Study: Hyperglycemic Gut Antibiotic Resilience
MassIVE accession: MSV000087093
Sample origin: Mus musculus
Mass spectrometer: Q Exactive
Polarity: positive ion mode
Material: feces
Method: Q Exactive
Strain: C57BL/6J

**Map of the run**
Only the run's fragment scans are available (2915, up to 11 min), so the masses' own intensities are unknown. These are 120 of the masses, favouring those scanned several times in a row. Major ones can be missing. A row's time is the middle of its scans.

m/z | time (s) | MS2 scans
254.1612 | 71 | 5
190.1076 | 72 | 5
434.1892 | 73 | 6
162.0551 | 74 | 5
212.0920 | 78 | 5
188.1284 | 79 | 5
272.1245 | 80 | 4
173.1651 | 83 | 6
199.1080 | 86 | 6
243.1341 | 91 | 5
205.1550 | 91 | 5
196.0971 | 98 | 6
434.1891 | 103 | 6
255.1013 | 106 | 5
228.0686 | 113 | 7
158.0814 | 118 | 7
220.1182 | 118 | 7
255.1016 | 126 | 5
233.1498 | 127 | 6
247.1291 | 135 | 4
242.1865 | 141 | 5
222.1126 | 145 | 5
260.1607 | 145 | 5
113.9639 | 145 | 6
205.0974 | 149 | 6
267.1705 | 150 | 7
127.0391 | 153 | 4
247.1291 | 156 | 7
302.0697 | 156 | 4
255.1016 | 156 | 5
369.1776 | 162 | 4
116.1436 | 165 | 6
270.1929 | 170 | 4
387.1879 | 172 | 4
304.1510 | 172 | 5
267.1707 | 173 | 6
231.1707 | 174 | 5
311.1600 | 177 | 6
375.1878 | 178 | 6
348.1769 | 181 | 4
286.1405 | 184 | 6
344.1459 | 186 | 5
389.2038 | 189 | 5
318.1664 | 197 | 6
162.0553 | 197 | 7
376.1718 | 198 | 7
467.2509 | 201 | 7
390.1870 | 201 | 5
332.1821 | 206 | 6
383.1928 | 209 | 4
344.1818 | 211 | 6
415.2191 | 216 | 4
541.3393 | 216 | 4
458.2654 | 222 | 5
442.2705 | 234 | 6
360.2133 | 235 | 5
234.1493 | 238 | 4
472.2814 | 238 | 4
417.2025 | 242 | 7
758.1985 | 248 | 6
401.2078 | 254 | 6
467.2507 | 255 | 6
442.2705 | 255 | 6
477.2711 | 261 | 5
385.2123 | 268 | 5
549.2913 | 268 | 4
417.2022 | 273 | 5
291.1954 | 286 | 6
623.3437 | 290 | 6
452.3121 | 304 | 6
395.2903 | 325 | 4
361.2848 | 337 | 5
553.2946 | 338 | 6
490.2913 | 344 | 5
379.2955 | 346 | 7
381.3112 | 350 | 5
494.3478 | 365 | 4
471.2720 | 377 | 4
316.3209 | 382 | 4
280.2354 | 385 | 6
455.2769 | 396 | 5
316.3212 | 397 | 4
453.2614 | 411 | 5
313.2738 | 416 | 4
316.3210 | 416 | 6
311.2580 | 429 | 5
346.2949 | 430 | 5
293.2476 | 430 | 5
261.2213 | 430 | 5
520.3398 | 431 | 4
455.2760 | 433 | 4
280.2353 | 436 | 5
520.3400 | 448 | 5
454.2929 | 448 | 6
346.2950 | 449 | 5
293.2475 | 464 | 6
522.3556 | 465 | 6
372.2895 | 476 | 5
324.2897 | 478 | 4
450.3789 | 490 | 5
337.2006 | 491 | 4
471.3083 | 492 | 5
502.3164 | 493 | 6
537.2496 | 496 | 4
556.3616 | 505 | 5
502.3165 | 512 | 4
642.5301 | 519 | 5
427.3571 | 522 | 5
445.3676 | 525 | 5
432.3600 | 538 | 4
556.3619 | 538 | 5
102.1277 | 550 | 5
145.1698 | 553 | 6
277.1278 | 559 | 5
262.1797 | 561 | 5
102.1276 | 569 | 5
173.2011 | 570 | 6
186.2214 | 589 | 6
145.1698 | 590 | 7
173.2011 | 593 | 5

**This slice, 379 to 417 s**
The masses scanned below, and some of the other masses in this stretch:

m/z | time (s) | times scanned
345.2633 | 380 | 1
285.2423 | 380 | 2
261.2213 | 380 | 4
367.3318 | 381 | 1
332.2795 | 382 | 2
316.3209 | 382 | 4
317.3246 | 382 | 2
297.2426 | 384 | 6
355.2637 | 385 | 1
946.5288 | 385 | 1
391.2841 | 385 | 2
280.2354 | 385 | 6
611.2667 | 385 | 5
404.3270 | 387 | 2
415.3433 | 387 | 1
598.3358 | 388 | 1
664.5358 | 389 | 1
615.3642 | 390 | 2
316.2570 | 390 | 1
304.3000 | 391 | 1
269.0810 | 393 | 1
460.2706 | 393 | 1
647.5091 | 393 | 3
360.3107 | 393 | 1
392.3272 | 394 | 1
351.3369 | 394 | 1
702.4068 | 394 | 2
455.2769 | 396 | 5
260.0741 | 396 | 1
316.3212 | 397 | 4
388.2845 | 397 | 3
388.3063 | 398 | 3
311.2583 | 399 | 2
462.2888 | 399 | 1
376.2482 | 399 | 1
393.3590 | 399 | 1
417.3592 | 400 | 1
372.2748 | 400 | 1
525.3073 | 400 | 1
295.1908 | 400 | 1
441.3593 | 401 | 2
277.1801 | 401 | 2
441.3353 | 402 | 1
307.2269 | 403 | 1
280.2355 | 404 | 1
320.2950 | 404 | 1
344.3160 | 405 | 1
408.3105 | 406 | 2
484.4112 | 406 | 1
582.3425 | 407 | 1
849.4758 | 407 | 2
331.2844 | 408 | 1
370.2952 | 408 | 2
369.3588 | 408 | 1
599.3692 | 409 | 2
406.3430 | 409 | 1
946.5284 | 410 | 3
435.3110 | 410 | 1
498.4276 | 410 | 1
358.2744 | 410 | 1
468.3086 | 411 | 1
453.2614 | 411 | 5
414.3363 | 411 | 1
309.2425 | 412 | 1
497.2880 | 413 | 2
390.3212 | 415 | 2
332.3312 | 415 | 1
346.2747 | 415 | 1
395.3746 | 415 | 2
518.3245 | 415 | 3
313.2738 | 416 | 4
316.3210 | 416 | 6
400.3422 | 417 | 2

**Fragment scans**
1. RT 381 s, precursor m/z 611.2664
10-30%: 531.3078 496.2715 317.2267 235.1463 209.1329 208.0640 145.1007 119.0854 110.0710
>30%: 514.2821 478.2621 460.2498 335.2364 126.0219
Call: C26H47N2O10S2+; most likely C26H43NO10S2 as [M+NH4]+. No structure assigned. Confidence 0.82.
Ranked candidates for C26H43NO10S2 [M+NH4]+:
CC(CCC(=O)NCCS(=O)(=O)O)C1CCC2C3C(=O)CC4CC(OS(=O)(=O)O)CCC4(C)C3CC(O)C12C (in silico) 0.06
CC(CCC(=O)NCCS(=O)(=O)O)C1CCC2C3C(OS(=O)(=O)O)CC4CC(=O)CCC4(C)C3CC(O)C12C (in silico) 0.04
other 0.90
Fragment ions:
119.0854 C9H11+
126.0219 C2H8NO3S+
145.1007 C11H13+
208.0640 C7H14NO4S+
209.1329 C16H17+
460.2498 C23H40O7S+•
514.2821 C26H44NO7S+ (loss of H3NO3S)
531.3078 C26H47N2O7S+ (loss of SO3)

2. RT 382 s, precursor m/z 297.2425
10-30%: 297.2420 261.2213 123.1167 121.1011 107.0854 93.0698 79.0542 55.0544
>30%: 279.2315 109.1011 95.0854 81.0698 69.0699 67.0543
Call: Composition C18H33O3+; not identified further. Confidence 1.00.
Fragment ions:
55.0544 C4H7+
67.0543 C5H7+
69.0699 C5H9+
79.0542 C6H7+
81.0698 C6H9+
93.0698 C7H9+
95.0854 C7H11+
107.0854 C8H11+
109.1011 C8H13+
121.1011 C9H13+
123.1167 C9H15+
261.2213 C18H29O+ (loss of 2 H2O)
279.2315 C18H31O2+ (loss of H2O)
297.2420 C18H33O3+ (precursor)

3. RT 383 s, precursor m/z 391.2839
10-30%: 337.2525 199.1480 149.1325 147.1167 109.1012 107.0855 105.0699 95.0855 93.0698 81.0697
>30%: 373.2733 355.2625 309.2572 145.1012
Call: Putatively 12-Ketolithocholic acid (C24H38O4, [M+H]+): CC(CCC(=O)O)C1CCC2C3CCC4CC(O)CCC4(C)C3CC(=O)C12C. Belongs to Lipids and lipid-like molecules > Steroids and steroid derivatives.
Fragment ions:
81.0697 C6H9+
93.0698 C7H9+
95.0855 C7H11+
105.0699 C8H9+
107.0855 C8H11+
109.1012 C8H13+
145.1012 C11H13+
147.1167 C11H15+
149.1325 C11H17+
199.1480 C15H19+
309.2572 C23H33+
337.2525 C24H33O+ (loss of 3 H2O)
355.2625 C24H35O2+ (loss of 2 H2O)
373.2733 C24H37O3+ (loss of H2O)

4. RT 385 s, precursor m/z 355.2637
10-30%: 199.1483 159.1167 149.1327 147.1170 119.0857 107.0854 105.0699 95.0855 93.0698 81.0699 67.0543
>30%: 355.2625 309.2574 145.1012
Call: Comes out with scan 3, and the two masses fit one molecule, C24H38O4, as [M+H]+ there and [M+H-2H2O]+ here. That would make the ion C24H35O2+.
Fragment ions:
67.0543 C5H7+
81.0699 C6H9+
93.0698 C7H9+
95.0855 C7H11+
105.0699 C8H9+
107.0854 C8H11+
119.0857 C9H11+
145.1012 C11H13+
147.1170 C11H15+
149.1327 C11H17+
159.1167 C12H15+
199.1483 C15H19+
309.2574 C23H33+ (loss of CH2O2)
355.2625 C24H35O2+ (precursor)

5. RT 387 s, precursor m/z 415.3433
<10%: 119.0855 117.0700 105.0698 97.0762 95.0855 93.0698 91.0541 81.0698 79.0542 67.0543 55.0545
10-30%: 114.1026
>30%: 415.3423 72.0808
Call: C25H43N4O+; most likely C25H42N4O as [M+H]+. No structure assigned. Confidence 0.89.
Fragment ions:
55.0545 C4H7+
67.0543 C5H7+
72.0808 C4H10N+
79.0542 C6H7+
81.0698 C6H9+
91.0541 C7H7+
93.0698 C7H9+
95.0855 C7H11+
97.0762 C5H9N2+
105.0698 C8H9+
114.1026 C5H12N3+
117.0700 C9H9+
119.0855 C9H11+
415.3423 C25H43N4O+ (precursor)

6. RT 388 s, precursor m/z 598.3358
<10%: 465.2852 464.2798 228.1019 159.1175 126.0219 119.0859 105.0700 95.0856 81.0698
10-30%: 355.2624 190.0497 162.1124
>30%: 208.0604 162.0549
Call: Small ions: 162.1124 C7H16NO3+. Candidate ion formulas, none certain: C32H49NNaO8+, score 0.17; C34H48NO8+, score 0.10. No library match.

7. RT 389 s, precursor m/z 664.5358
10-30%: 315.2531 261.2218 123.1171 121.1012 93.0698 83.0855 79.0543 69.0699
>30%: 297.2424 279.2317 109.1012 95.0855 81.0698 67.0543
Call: C36H74NO9+; most likely C36H70O9 as [M+NH4]+. No structure assigned. Confidence 0.96. Likely class: Fatty Acyls.
Fragment ions:
67.0543 C5H7+
69.0699 C5H9+
79.0543 C6H7+
81.0698 C6H9+
83.0855 C6H11+
93.0698 C7H9+
95.0855 C7H11+
109.1012 C8H13+
121.1012 C9H13+
123.1171 C9H15+
261.2218 C18H29O+
279.2317 C18H31O2+
297.2424 C18H33O3+
315.2531 C18H35O4+

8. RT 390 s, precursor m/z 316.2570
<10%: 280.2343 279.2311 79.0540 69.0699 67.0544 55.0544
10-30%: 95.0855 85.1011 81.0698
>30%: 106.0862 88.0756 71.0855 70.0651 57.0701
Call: Small ions: 106.0862 C4H12NO2+, 95.0855 C7H11+, 88.0756 C4H10NO+, 85.1011 C6H13+, 81.0698 C6H9+, 71.0855 C5H11+, 70.0651 C4H8N+, 67.0544 C5H7+, 57.0701 C4H9+. Often a marker: 70.0651 (proline immonium); isomers are possible. No formula scored well. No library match.

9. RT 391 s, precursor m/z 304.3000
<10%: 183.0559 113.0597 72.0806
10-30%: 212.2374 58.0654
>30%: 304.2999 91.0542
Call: Benzododecinium, CCCCCCCCCCCC[N+](C)(C)Cc1ccccc1 or a close isomer (C21H38N, [M]+). Confidence 0.97. Likely class: Benzene and substituted derivatives.
Fragment ions:
58.0654 C3H8N+
91.0542 C7H7+
212.2374 C14H30N+ (loss of C7H8)
304.2999 C21H38N+ (precursor)

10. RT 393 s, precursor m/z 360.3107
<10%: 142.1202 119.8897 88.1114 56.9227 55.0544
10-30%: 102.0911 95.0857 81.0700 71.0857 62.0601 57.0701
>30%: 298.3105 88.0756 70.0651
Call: Composition C20H42NO4+; not identified further. Confidence 0.98.
Fragment ions:
55.0544 C4H7+
57.0701 C4H9+
71.0857 C5H11+
81.0700 C6H9+
95.0857 C7H11+
298.3105 C19H40NO+ (loss of CH2O3)

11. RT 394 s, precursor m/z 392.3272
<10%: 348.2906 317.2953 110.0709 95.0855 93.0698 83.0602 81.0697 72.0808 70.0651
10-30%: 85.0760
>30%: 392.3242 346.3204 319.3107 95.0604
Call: Mass differences fit CH2O2 to 346.3204, C2H5NO2 to 317.2953. Candidate ion formulas, none certain: C23H42N3O2+, score 0.84. If right, neutral C23H41N3O2, [M+H]+. If C23H42N3O2+: assigned product ions: 348.2906 C22H38NO2+, 346.3204 C22H40N3+, 319.3107 C21H39N2+, 317.2953 C21H37N2+, 110.0709 C5H8N3+, 95.0855 C7H11+, 95.0604 C5H7N2+, 93.0698 C7H9+, 85.0760 C4H9N2+, 83.0602 C4H7N2+, 81.0697 C6H9+, 72.0808 C4H10N+, 70.0651 C4H8N+. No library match.

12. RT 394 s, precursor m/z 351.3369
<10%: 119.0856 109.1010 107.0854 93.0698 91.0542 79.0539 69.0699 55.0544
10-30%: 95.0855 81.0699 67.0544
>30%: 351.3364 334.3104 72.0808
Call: C22H42N2O, [M+H]+: FA 18:2 amide of putrescine or an isomer (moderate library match). (N-acyl amide).
Fragment ions:
72.0808 C4H10N+
81.0699 C6H9+
95.0855 C7H11+
109.1010 C8H13+
334.3104 C22H40NO+ (loss of NH3)
351.3364 C22H43N2O+ (precursor)

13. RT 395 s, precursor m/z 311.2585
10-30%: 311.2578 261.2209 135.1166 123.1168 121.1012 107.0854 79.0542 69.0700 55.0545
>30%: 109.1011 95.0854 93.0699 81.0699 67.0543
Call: Composition C19H35O3+; not identified further. Confidence 1.00. Likely class: Fatty Acyls.
Fragment ions:
55.0545 C4H7+
67.0543 C5H7+
69.0700 C5H9+
79.0542 C6H7+
81.0699 C6H9+
93.0699 C7H9+
95.0854 C7H11+
107.0854 C8H11+
109.1011 C8H13+
121.1012 C9H13+
123.1168 C9H15+
135.1166 C10H15+
261.2209 C18H29O+
311.2578 C19H35O3+ (precursor)

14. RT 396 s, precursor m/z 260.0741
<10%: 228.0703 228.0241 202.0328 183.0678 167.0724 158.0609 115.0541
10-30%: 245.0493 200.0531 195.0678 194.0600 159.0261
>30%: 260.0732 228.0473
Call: C14H14NO2S+; most likely C14H13NO2S as [M+H]+. No structure assigned. Confidence 0.84.
Ranked candidates for C14H13NO2S [M+H]+:
COC(=O)C1=CSC(C)c2c1[nH]c1ccccc21 0.12
other 0.88
Fragment ions:
115.0541 C9H7+
158.0609 C10H8NO+
159.0261 C10H7S+
194.0600 C13H8NO+
195.0678 C13H9NO+•
200.0531 C12H10NS+ (loss of C2H4O2)
202.0328 C11H8NOS+ (loss of C3H6O)
228.0473 C13H10NOS+ (loss of CH4O)
245.0493 C13H11NO2S+•
260.0732 C14H14NO2S+ (precursor)

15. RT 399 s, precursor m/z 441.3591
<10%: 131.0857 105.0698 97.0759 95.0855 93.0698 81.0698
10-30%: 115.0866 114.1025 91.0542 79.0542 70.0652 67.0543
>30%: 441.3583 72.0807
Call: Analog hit: FA 22:6 amide of arginine | [M+H]+ | delta -43.9898 | -CO2. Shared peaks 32, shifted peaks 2. Likely C27H44N4O, observed as [M+H]+. Likely change: a carboxyl group missing. The scaffold is a hypothesis.
Fragment ions:
67.0543 C5H7+
70.0652 C4H8N+
72.0807 C4H10N+
79.0542 C6H7+
81.0698 C6H9+
91.0542 C7H7+
93.0698 C7H9+
95.0855 C7H11+
97.0759 C5H9N2+
105.0698 C8H9+
114.1025 C5H12N3+
115.0866 C5H11N2O+
131.0857 C10H11+
441.3583 C27H45N4O+ (precursor)

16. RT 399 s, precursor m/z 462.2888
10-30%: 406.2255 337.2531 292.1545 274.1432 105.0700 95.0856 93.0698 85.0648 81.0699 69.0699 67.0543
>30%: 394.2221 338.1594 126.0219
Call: Best ion formula, uncertain: C27H41KN3O+. This ion alone may not settle the call. Confidence 0.82.
Fragment ions:
67.0543 C5H7+
69.0699 C5H9+
81.0699 C6H9+
85.0648 C5H9O+
93.0698 C7H9+
95.0856 C7H11+
105.0700 C8H9+
274.1432 C14H23KN2O+•
337.2531 C24H33O+
406.2255 C23H33KN3O+ (loss of C4H8)

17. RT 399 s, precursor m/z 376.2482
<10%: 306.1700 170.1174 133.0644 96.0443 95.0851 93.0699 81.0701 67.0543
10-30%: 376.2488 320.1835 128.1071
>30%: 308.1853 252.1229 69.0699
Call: Composition C22H34NO4+; not identified further. Confidence 0.97.
Fragment ions:
67.0543 C5H7+
69.0699 C5H9+
81.0701 C6H9+
93.0699 C7H9+
95.0851 C7H11+
96.0443 C5H6NO+
128.1071 C7H14NO+
133.0644 C9H9O+
170.1174 C9H16NO2+
252.1229 C13H18NO4+
308.1853 C17H26NO4+ (loss of C5H8)
376.2488 C22H34NO4+ (precursor)

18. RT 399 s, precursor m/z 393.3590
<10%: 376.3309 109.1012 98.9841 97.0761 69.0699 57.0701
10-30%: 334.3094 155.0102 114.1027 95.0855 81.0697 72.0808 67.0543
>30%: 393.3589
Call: C23H45N4O+; most likely C23H44N4O as [M+H]+. No structure assigned. Confidence 0.89.
Fragment ions:
57.0701 C4H9+
67.0543 C5H7+
69.0699 C5H9+
72.0808 C4H10N+
81.0697 C6H9+
95.0855 C7H11+
97.0761 C5H9N2+
109.1012 C8H13+
114.1027 C5H12N3+
334.3094 C22H40NO+ (loss of CH5N3)
376.3309 C23H42N3O+ (loss of NH3)
393.3589 C23H45N4O+ (precursor)

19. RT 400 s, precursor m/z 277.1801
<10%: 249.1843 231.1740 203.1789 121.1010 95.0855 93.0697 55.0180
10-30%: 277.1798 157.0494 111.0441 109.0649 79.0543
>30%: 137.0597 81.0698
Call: Composition C17H25O3+; not identified further. Confidence 1.00.
Fragment ions:
55.0180 C3H3O+
79.0543 C6H7+
81.0698 C6H9+
93.0697 C7H9+
95.0855 C7H11+
109.0649 C7H9O+
111.0441 C6H7O2+
121.1010 C9H13+
137.0597 C8H9O2+
203.1789 C15H23+ (loss of C2H2O3)
231.1740 C16H23O+ (loss of CH2O2)
249.1843 C16H25O2+ (loss of CO)
277.1798 C17H25O3+ (precursor)

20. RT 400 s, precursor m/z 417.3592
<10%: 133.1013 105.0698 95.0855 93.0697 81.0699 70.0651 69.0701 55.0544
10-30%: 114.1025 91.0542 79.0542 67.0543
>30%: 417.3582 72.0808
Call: C25H45N4O+; most likely C25H44N4O as [M+H]+. No structure assigned. Confidence 0.76.
Fragment ions:
55.0544 C4H7+
67.0543 C5H7+
69.0701 C5H9+
70.0651 C4H8N+
72.0808 C4H10N+
79.0542 C6H7+
81.0699 C6H9+
91.0542 C7H7+
93.0697 C7H9+
95.0855 C7H11+
105.0698 C8H9+
114.1025 C5H12N3+
133.1013 C10H13+
417.3582 C25H45N4O+ (precursor)

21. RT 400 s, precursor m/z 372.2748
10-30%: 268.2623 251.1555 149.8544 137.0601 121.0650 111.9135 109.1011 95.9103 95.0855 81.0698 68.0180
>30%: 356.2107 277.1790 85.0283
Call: Composition C20H38NO5+; not identified further. Confidence 0.98. Likely class: Fatty Acyls. This scan alone may not settle the call.
Fragment ions:
81.0698 C6H9+
85.0283 C4H5O2+
95.0855 C7H11+
109.1011 C8H13+
121.0650 C8H9O+
137.0601 C8H9O2+
268.2623 C17H34NO+
277.1790 C17H25O3+

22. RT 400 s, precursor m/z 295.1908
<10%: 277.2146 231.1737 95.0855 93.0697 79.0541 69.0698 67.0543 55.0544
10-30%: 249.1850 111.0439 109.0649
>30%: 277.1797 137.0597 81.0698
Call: C17H27O4+; most likely C17H26O4 as [M+H]+. No structure assigned. Confidence 0.91.
Fragment ions:
55.0544 C4H7+
67.0543 C5H7+
69.0698 C5H9+
79.0541 C6H7+
81.0698 C6H9+
93.0697 C7H9+
95.0855 C7H11+
109.0649 C7H9O+
111.0439 C6H7O2+
137.0597 C8H9O2+
231.1737 C16H23O+ (loss of CH2O2 + H2O)
249.1850 C16H25O2+ (loss of CH2O2)
277.1797 C17H25O3+ (loss of H2O)

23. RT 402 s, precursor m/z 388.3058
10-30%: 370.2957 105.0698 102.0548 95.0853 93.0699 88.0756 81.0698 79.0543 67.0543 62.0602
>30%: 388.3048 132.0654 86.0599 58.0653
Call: Best ion formula, uncertain: C21H42NO5+. Confidence 0.59.
Ranked candidates for C21H41NO5 [M+H]+:
Mycestericin F, CCCCCCC(=O)CCCCCCCCCCC(O)C(N)(CO)C(=O)O 0.17
other 0.83
Fragment ions:
58.0653 C3H8N+
62.0602 C2H8NO+
67.0543 C5H7+
79.0543 C6H7+
81.0698 C6H9+
86.0599 C4H8NO+
88.0756 C4H10NO+
93.0699 C7H9+
95.0853 C7H11+
102.0548 C4H8NO2+
105.0698 C8H9+
132.0654 C5H10NO3+
370.2957 C21H40NO4+ (loss of H2O)
388.3048 C21H42NO5+ (precursor)

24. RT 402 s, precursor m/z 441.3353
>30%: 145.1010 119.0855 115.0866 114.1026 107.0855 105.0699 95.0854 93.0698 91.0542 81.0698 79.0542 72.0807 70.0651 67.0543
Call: Small ions: 145.1010 C11H13+, 119.0855 C9H11+, 115.0866 C5H11N2O+, 114.1026 C5H12N3+, 107.0855 C8H11+, 105.0699 C8H9+, 95.0854 C7H11+, 93.0698 C7H9+, 91.0542 C7H7+, 81.0698 C6H9+, 79.0542 C6H7+, 72.0807 C4H10N+, 70.0651 C4H8N+, 67.0543 C5H7+. Often a marker: 91.0542 (benzyl or tropylium), 70.0651 (proline immonium); isomers are possible. No formula scored well. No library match.

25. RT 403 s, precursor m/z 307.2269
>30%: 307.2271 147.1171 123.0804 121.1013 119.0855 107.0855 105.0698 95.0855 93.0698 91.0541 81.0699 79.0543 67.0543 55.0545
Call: C19H31O3+; most likely C19H30O3 as [M+H]+. No structure assigned. Confidence 0.70.
Fragment ions:
55.0545 C4H7+
67.0543 C5H7+
79.0543 C6H7+
81.0699 C6H9+
91.0541 C7H7+
93.0698 C7H9+
95.0855 C7H11+
105.0698 C8H9+
107.0855 C8H11+
119.0855 C9H11+
121.1013 C9H13+
123.0804 C8H11O+
147.1171 C11H15+
307.2271 C19H31O3+ (precursor)

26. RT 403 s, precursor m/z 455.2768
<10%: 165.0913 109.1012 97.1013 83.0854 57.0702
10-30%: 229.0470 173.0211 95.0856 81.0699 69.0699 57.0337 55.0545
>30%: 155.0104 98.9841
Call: Composition C21H44O8P+; not identified further. Confidence 0.98. Likely class: Glycerophospholipids.
Fragment ions:
55.0545 C4H7+
57.0337 C3H5O+
57.0702 C4H9+
69.0699 C5H9+
81.0699 C6H9+
83.0854 C6H11+
95.0856 C7H11+
97.1013 C7H13+
98.9841 H4O4P+
109.1012 C8H13+
155.0104 C3H8O5P+
165.0913 C10H13O2+
173.0211 C3H10O6P+
229.0470 C6H14O7P+

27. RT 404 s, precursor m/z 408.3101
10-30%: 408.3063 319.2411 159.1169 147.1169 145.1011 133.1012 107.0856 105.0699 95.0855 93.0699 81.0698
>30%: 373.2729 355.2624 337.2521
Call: Composition C24H42NO4+; not identified further. Confidence 1.00. Likely class: Steroids and steroid derivatives.
Fragment ions:
81.0698 C6H9+
93.0699 C7H9+
95.0855 C7H11+
105.0699 C8H9+
107.0856 C8H11+
133.1012 C10H13+
145.1011 C11H13+
147.1169 C11H15+
159.1169 C12H15+
319.2411 C24H31+
337.2521 C24H33O+
355.2624 C24H35O2+ (loss of 2 H2O + NH3)
373.2729 C24H37O3+ (loss of H2O + NH3)
408.3063 C24H42NO4+ (precursor)

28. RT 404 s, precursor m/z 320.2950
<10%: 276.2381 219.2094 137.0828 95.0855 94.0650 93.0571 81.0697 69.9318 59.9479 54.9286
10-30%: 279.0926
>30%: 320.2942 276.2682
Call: Composition C21H38NO+; not identified further. Confidence 0.91.
Ranked candidates for C21H37NO [M+H]+:
CC(=O)C1C2CCCCCCCC3CCCCCCC(C32)N1C 0.07
2-[(9Z,12Z)-octadeca-9,12-dienyl]-4,5-dihydro-1,3-oxazole, CCCCCC=CCC=CCCCCCCCCC1=NCCO1 0.03
other 0.90
Fragment ions:
81.0697 C6H9+
93.0571 C6H7N+•
94.0650 C6H8N+
95.0855 C7H11+
276.2682 C19H34N+ (loss of C2H4O)
320.2942 C21H38NO+ (precursor)

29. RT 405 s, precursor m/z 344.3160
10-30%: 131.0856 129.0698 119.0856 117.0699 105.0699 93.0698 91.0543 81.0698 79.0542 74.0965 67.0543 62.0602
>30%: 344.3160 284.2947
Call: C20H42NO3+; most likely C20H41NO3 as [M+H]+. No structure assigned. Confidence 0.99.
Fragment ions:
62.0602 C2H8NO+
67.0543 C5H7+
74.0965 C4H12N+
79.0542 C6H7+
81.0698 C6H9+
91.0543 C7H7+
93.0698 C7H9+
105.0699 C8H9+
117.0699 C9H9+
119.0856 C9H11+
131.0856 C10H11+
284.2947 C18H38NO+ (loss of C2H4O2)
344.3160 C20H42NO3+ (precursor)

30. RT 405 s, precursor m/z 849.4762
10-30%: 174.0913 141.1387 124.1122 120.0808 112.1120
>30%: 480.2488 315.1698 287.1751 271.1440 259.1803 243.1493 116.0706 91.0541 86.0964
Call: Best ion formula, uncertain: C45H65N6O10+. Confidence 0.52.
Fragment ions:
86.0964 C5H12N+
91.0541 C7H7+
112.1120 C7H14N+
116.0706 C5H10NO2+
120.0808 C8H10N+
124.1122 C8H14N+
141.1387 C8H17N2+
174.0913 C11H12NO+
243.1493 C15H19N2O+
259.1803 C16H23N2O+
271.1440 C16H19N2O2+
287.1751 C17H23N2O2+
315.1698 C18H23N2O3+
480.2488 C27H34N3O5+

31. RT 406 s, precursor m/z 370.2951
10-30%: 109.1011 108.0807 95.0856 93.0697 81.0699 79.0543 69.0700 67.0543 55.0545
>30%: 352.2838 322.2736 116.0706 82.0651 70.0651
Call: Composition C21H40NO4+; not identified further. Confidence 1.00.
Fragment ions:
55.0545 C4H7+
67.0543 C5H7+
69.0700 C5H9+
70.0651 C4H8N+
79.0543 C6H7+
81.0699 C6H9+
82.0651 C5H8N+
93.0697 C7H9+
95.0856 C7H11+
108.0807 C7H10N+
109.1011 C8H13+
116.0706 C5H10NO2+
322.2736 C20H36NO2+ (loss of CH4O2)
352.2838 C21H38NO3+ (loss of H2O)

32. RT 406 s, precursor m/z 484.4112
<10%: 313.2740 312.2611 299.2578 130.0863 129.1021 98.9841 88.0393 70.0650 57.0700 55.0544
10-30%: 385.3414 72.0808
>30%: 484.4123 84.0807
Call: C27H54N3O4+; most likely C27H53N3O4 as [M+H]+. No structure assigned. Confidence 0.96. Likely class: Carboxylic acids and derivatives.
Fragment ions:
55.0544 C4H7+
57.0700 C4H9+
70.0650 C4H8N+
72.0808 C4H10N+
84.0807 C5H10N+
88.0393 C3H6NO2+
129.1021 C6H13N2O+
130.0863 C6H12NO2+
299.2578 C18H35O3+
313.2740 C19H37O3+
385.3414 C22H45N2O3+ (loss of C5H9NO)
484.4123 C27H54N3O4+ (precursor)

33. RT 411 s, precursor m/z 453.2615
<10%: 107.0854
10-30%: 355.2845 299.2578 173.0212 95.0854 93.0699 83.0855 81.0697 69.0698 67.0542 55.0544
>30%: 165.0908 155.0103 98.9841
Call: Likely the lipid LPA 18:1;O (C21H41O8P, [M+H]+). Confidence 0.89.
Fragment ions:
55.0544 C4H7+
67.0542 C5H7+
69.0698 C5H9+
81.0697 C6H9+
83.0855 C6H11+
93.0699 C7H9+
95.0854 C7H11+
98.9841 H4O4P+
107.0854 C8H11+
155.0103 C3H8O5P+
165.0908 C10H13O2+
173.0212 C3H10O6P+
299.2578 C18H35O3+
355.2845 C21H39O4+ (loss of H3PO4)

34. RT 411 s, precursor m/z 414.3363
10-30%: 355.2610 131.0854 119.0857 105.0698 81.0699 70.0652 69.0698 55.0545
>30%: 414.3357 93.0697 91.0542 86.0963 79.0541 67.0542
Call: Likely the lipid FA 22:6 ester of choline (C27H44NO2, [M]+). Confidence 0.72.
Fragment ions:
55.0545 C4H7+
67.0542 C5H7+
69.0698 C5H9+
70.0652 C4H8N+
79.0541 C6H7+
81.0699 C6H9+
86.0963 C5H12N+
91.0542 C7H7+
93.0697 C7H9+
105.0698 C8H9+
119.0857 C9H11+
131.0854 C10H11+
414.3357 C27H44NO2+ (precursor)

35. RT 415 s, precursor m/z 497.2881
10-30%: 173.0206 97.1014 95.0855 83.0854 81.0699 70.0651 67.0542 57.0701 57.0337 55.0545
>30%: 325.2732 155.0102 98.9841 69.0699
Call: Small ions: 97.1014 C7H13+, 95.0855 C7H11+, 83.0854 C6H11+, 81.0699 C6H9+, 70.0651 C4H8N+, 69.0699 C5H9+, 67.0542 C5H7+, 57.0701 C4H9+, 57.0337 C3H5O+, 55.0545 C4H7+. No formula scored well. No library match.

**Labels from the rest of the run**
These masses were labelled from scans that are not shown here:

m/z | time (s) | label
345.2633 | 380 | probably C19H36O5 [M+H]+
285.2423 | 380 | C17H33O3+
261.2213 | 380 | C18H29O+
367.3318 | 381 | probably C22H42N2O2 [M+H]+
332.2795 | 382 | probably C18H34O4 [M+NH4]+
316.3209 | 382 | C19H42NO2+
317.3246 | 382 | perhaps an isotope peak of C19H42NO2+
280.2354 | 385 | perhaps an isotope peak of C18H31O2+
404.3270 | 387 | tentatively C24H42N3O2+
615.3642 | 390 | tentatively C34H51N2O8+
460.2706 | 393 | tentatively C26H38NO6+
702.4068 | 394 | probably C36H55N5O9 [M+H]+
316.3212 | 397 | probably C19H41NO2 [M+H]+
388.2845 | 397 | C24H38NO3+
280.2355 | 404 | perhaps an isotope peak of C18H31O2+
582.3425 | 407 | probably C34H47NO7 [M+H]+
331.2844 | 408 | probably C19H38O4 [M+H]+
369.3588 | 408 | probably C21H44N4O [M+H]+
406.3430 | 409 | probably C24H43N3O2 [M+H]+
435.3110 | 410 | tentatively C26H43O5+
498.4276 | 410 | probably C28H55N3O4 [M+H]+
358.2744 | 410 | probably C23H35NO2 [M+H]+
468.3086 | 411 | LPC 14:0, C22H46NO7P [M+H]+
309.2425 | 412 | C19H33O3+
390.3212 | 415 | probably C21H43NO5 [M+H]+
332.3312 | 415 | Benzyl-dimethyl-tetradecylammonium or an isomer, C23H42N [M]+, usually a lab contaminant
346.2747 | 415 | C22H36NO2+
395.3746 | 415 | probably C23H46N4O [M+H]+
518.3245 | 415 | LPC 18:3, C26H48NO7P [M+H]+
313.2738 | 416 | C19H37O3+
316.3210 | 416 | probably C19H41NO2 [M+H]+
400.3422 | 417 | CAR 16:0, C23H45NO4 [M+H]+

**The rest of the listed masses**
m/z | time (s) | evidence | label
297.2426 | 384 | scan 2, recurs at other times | C18H33O3+ (perhaps background, or a peak's tail)
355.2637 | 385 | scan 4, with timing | probably [M+H-2H2O]+ of the molecule that gives 391.2841 (putatively 12-Ketolithocholic acid)
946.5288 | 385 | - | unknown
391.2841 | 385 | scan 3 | putatively 12-Ketolithocholic acid, C24H38O4 [M+H]+
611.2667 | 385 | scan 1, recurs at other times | probably C26H43NO10S2 [M+NH4]+ (perhaps background, or a peak's tail)
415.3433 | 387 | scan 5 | probably C25H42N4O [M+H]+
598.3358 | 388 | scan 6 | unknown
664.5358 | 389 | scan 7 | probably C36H70O9 [M+NH4]+
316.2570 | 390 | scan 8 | unknown
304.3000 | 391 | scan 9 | Benzododecinium or an isomer, C21H38N [M]+, usually a lab contaminant
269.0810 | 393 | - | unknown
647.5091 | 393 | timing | probably [M+H]+ of the molecule that gives 664.5358 (C36H70O9)
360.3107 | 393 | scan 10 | C20H42NO4+
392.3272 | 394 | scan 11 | unknown
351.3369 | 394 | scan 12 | tentatively FA 18:2 amide of putrescine or an isomer, C22H42N2O [M+H]+
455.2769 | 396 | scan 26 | C21H44O8P+
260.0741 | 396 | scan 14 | probably C14H13NO2S [M+H]+
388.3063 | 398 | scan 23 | tentatively C21H42NO5+
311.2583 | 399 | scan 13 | C19H35O3+
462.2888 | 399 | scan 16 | tentatively C27H41KN3O+
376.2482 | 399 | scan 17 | C22H34NO4+
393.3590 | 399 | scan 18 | probably C23H44N4O [M+H]+
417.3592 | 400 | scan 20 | probably C25H44N4O [M+H]+
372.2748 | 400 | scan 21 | probably C20H38NO5+
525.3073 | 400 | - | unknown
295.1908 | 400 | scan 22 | probably C17H26O4 [M+H]+
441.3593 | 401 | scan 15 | probably C27H44N4O [M+H]+
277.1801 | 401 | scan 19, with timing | probably [M+H-H2O]+ of the molecule that gives 295.1908 (C17H26O4)
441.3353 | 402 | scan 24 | unknown
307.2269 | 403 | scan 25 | probably C19H30O3 [M+H]+
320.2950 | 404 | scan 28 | C21H38NO+
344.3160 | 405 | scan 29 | probably C20H41NO3 [M+H]+
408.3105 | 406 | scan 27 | C24H42NO4+
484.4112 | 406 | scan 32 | probably C27H53N3O4 [M+H]+
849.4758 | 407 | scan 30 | tentatively C45H65N6O10+
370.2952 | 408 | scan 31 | C21H40NO4+
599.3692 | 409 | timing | probably [M+NH4]+ of the molecule that gives 582.3425 (C34H47NO7)
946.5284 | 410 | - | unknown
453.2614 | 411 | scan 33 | likely LPA 18:1;O, C21H41O8P [M+H]+
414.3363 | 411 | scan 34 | likely FA 22:6 ester of choline, C27H44NO2 [M]+
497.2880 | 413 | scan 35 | unknown

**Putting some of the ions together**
- At 385 s, 2 masses probably come from one molecule, putatively 12-Ketolithocholic acid (C24H38O4): 391.2841 [M+H]+ and 355.2637 [M+H-2H2O]+.
- At 389 s, 2 masses probably come from one molecule, C36H70O9: 664.5358 [M+NH4]+ and 647.5091 [M+H]+.
- At 400 s, 2 masses probably come from one molecule, C17H26O4: 295.1908 [M+H]+ and 277.1801 [M+H-H2O]+.
- At 407 s, 2 masses probably come from one molecule, C34H47NO7: 582.3425 [M+H]+ and 599.3692 [M+NH4]+.